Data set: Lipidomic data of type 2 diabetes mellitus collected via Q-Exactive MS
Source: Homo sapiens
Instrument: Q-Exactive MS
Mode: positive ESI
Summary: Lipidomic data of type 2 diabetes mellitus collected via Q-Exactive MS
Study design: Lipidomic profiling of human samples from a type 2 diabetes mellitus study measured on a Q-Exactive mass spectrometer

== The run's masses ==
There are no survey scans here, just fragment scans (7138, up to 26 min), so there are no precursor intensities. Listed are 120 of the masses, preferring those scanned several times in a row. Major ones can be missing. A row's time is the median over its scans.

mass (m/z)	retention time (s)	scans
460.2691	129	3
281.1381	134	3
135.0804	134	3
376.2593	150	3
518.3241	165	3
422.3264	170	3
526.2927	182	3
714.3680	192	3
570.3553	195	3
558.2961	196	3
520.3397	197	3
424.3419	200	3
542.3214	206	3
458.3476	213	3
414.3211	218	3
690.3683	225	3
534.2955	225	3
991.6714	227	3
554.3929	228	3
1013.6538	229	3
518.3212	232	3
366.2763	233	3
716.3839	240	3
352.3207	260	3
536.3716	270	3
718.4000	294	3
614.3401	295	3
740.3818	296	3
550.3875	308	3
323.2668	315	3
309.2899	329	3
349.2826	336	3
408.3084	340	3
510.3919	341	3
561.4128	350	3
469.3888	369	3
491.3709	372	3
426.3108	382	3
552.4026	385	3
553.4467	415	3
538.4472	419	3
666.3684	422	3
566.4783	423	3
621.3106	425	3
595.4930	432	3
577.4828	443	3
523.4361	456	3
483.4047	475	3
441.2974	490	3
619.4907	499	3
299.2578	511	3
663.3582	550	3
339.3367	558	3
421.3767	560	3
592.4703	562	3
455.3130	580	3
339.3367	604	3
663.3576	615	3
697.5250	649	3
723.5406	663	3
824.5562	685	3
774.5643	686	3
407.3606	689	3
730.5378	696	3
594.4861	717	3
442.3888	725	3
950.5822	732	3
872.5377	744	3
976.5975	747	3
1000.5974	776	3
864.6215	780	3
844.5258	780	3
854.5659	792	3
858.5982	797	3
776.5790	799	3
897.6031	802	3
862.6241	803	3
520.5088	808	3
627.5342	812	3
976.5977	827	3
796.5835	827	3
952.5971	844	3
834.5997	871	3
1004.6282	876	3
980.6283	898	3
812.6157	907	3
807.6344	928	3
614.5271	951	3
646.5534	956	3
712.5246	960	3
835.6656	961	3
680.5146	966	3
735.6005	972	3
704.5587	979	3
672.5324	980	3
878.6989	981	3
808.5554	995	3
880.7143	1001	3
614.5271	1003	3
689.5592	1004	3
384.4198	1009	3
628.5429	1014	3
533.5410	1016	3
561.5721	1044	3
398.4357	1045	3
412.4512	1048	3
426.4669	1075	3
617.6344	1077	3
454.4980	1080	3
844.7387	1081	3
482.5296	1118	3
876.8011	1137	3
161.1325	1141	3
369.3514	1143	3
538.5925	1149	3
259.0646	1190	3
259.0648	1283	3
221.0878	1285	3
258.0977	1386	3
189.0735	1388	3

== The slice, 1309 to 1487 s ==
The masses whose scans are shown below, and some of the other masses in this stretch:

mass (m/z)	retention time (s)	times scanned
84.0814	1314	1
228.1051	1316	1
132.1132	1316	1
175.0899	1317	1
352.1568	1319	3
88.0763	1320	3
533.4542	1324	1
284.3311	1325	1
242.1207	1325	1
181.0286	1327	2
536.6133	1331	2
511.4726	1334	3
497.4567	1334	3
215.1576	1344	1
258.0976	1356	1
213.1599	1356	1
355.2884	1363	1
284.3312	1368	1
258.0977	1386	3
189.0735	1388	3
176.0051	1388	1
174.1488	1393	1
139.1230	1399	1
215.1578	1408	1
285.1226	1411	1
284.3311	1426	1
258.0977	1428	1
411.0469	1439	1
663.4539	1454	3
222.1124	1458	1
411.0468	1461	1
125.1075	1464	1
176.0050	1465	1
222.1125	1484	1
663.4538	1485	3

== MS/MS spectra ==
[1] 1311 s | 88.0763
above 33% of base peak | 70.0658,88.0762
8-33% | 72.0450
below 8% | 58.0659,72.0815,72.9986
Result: Ion C4H10NO+, likely [M+H]+ of C4H9NO; structure open.
Peak formulas, by exact mass: m/z 88.0762 C4H10NO+ (precursor) | m/z 72.0450 C3H6NO+ (CH4 lost) | m/z 70.0658 C4H8N+ (H2O lost)

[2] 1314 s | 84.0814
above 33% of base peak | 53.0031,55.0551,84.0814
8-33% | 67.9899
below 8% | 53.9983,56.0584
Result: Best ion formula, uncertain: C5H10N+.
Peak formulas, by exact mass: m/z 84.0814 C5H10N+ (precursor) | m/z 55.0551 C4H7+ (CH3N lost)

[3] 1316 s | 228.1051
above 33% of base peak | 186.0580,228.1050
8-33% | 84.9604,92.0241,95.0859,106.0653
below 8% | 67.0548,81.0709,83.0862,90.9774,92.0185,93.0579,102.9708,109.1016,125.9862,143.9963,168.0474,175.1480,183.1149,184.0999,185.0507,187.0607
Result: Best ion formula, uncertain: C11H18NO2S+. This spectrum alone may not be enough to confirm it.
Peak formulas, by exact mass: m/z 228.1050 C11H18NO2S+ (precursor) | m/z 186.0580 C8H12NO2S+ (C3H6 lost) | m/z 168.0474 C8H10NOS+ (C3H8O lost) | m/z 109.1016 C8H13+ (C3H5NO2S lost) | m/z 106.0653 C7H8N+ (C4H10O2S lost) | m/z 95.0859 C7H11+ (C4H7NO2S lost) | m/z 83.0862 C6H11+ (C5H7NO2S lost) | m/z 81.0709 C6H9+ (C5H9NO2S lost) | m/z 67.0548 C5H7+ (C6H11NO2S lost)

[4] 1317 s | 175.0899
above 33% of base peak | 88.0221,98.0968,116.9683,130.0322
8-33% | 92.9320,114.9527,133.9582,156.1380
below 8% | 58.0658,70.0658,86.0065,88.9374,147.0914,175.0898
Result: Ion C7H15N2OS+, likely [M+H]+ of C7H14N2OS; structure open.
Peak formulas, by exact mass: m/z 175.0898 C7H15N2OS+ (precursor) | m/z 130.0322 C5H8NOS+ (C2H7N lost) | m/z 98.0968 C6H12N+ (CH3NOS lost) | m/z 88.0221 C3H6NS+ (C4H9NO lost) | m/z 86.0065 C3H4NS+ (C4H11NO lost)
Structure candidates for C7H14N2OS [M+H]+, most likely first: N,N-dimethylmorpholine-4-carbothioamide, CN(C)C(=S)N1CCOCC1: 0.39 | not listed: 0.61

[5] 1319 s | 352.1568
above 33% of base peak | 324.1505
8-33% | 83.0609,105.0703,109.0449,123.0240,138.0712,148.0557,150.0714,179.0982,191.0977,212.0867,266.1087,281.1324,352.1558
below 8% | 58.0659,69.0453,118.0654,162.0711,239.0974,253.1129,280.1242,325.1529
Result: Low-mass fragments fit 118.0654 C8H8N+, 105.0703 C8H9+, 83.0609 C4H7N2+, 69.0453 C3H5N2+. No confident formula. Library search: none.

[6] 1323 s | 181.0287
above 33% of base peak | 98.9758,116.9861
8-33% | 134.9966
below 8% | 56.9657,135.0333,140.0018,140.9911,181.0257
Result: Likely inorganic or metal-containing ion.

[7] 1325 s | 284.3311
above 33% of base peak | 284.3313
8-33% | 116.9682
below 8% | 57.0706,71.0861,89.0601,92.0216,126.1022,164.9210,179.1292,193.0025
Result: Best ion formula, uncertain: C19H42N+. A better scan would help confirm this.

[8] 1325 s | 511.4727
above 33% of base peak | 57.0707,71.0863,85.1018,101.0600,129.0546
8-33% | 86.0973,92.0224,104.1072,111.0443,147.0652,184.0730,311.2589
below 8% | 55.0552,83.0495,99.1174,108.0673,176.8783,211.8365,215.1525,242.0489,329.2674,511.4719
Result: Low-mass fragments fit 129.0546 C6H9O3+, 111.0443 C6H7O2+, 104.1072 C5H14NO+, 101.0600 C5H9O2+, 85.1018 C6H13+, 83.0495 C5H7O+, 71.0863 C5H11+. No confident formula. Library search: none.

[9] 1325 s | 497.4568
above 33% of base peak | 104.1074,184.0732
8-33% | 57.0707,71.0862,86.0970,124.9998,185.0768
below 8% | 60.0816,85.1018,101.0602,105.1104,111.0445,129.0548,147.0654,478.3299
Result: Low-mass fragments fit 129.0548 C6H9O3+, 104.1074 C5H14NO+, 101.0602 C5H9O2+, 86.0970 C5H12N+, 85.1018 C6H13+, 71.0862 C5H11+. No confident formula. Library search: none.

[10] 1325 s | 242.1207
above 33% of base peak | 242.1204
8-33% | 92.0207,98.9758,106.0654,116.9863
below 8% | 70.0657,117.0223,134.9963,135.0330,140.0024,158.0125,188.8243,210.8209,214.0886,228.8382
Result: Low-mass fragments fit 106.0654 C7H8N+, 70.0657 C4H8N+. No confident formula. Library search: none.

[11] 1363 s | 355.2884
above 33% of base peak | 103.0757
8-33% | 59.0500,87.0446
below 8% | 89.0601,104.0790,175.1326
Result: Ion C17H40NO6+, likely [M+NH4]+ of C17H36O6; structure open. Class: Organooxygen compounds. The selected precursor is its M+1 isotope peak.

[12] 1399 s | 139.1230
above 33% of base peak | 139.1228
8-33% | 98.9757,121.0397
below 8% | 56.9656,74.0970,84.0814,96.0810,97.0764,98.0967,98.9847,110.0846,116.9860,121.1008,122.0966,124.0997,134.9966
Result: Best ion formula, uncertain: C8H15N2+. This spectrum alone may not be enough to confirm it.

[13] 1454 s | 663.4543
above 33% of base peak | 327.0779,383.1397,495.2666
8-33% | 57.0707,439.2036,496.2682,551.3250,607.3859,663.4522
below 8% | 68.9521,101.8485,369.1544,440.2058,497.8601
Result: Best ion formula, uncertain: C42H64O4P+. This spectrum alone may not be enough to confirm it.
Peak formulas, by exact mass: m/z 663.4522 C42H64O4P+ (precursor) | m/z 495.2666 C30H40O4P+ (C12H24 lost) | m/z 439.2036 C26H32O4P+ | m/z 327.0779 C18H16O4P+ | m/z 57.0707 C4H9+
Structure candidates for C42H63O4P [M+H]+, most likely first: Tris(2,4-di-tert-butylphenyl)phosphate, CC(C)(C)c1ccc(OP(=O)(Oc2ccc(C(C)(C)C)cc2C(C)(C)C)Oc2ccc(C(C)(C)C)cc2C(C)(C)C)c(C(C)(C)C)c1: 0.12 | tris[4-(2,4,4-trimethylpentan-2-yl)phenyl] phosphate, CC(C)(C)CC(C)(C)c1ccc(OP(=O)(Oc2ccc(C(C)(C)CC(C)(C)C)cc2)Oc2ccc(C(C)(C)CC(C)(C)C)cc2)cc1: 0.03 | tris(4-octylphenyl) phosphate, CCCCCCCCc1ccc(OP(=O)(Oc2ccc(CCCCCCCC)cc2)Oc2ccc(CCCCCCCC)cc2)cc1: 0.03 | tris(3,5-ditert-butylphenyl) phosphate, CC(C)(C)c1cc(OP(=O)(Oc2cc(C(C)(C)C)cc(C(C)(C)C)c2)Oc2cc(C(C)(C)C)cc(C(C)(C)C)c2)cc(C(C)(C)C)c1: 0.03 | not listed: 0.79

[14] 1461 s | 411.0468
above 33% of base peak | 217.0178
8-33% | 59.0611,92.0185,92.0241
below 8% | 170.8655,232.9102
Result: Low-mass fragments fit 92.0241 C4H2N3+, 59.0611 C2H7N2+. Ranked ion formulas (unconfirmed): C17H11ClF3N4O3+, score 0.10. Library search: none.

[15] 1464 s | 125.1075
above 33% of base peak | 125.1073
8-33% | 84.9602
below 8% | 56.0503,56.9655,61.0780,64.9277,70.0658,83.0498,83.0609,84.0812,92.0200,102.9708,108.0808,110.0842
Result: Best ion formula, uncertain: C7H13N2+.

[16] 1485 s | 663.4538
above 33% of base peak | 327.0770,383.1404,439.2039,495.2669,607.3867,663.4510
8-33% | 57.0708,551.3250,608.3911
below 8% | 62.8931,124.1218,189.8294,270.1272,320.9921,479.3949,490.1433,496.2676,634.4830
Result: The ion is C42H64O4P+. A better scan would help confirm this.

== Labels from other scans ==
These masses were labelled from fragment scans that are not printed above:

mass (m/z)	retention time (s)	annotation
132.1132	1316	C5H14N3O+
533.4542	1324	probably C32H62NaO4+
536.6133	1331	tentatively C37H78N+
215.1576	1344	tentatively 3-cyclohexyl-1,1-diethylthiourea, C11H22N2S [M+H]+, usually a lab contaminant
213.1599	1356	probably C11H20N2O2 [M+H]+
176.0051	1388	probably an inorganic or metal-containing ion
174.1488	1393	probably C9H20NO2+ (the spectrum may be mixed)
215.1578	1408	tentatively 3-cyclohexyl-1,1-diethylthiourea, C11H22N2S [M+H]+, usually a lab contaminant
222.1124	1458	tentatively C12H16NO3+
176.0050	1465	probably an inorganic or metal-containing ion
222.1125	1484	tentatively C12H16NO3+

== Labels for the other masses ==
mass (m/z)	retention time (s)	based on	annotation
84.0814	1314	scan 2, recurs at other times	tentatively C5H10N+ (perhaps background, or a peak's tail)
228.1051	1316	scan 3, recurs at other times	tentatively C11H18NO2S+ (perhaps background, or a peak's tail)
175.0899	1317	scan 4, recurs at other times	probably C7H14N2OS [M+H]+ (perhaps background, or a peak's tail)
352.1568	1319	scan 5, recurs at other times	not assigned (perhaps background, or a peak's tail)
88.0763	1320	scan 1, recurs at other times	probably C4H9NO [M+H]+ (perhaps background, or a peak's tail)
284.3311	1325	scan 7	tentatively C19H42N+
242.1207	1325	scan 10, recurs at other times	not assigned (perhaps background, or a peak's tail)
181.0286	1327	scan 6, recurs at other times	probably an inorganic or metal-containing ion (perhaps background, or a peak's tail)
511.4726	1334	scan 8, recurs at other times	not assigned (perhaps background, or a peak's tail)
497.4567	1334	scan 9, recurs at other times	not assigned (perhaps background, or a peak's tail)
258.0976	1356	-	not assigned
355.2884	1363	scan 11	perhaps an isotope peak of C17H40NO6+
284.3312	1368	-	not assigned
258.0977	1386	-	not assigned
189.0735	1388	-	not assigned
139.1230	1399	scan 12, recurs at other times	tentatively C8H15N2+ (perhaps background, or a peak's tail)
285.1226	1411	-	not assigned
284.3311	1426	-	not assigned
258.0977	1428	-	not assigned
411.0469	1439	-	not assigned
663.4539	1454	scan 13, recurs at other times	tentatively C42H64O4P+ (perhaps background, or a peak's tail)
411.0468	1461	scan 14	not assigned
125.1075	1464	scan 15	tentatively C7H13N2+
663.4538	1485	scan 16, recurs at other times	probably C42H64O4P+ (perhaps background, or a peak's tail)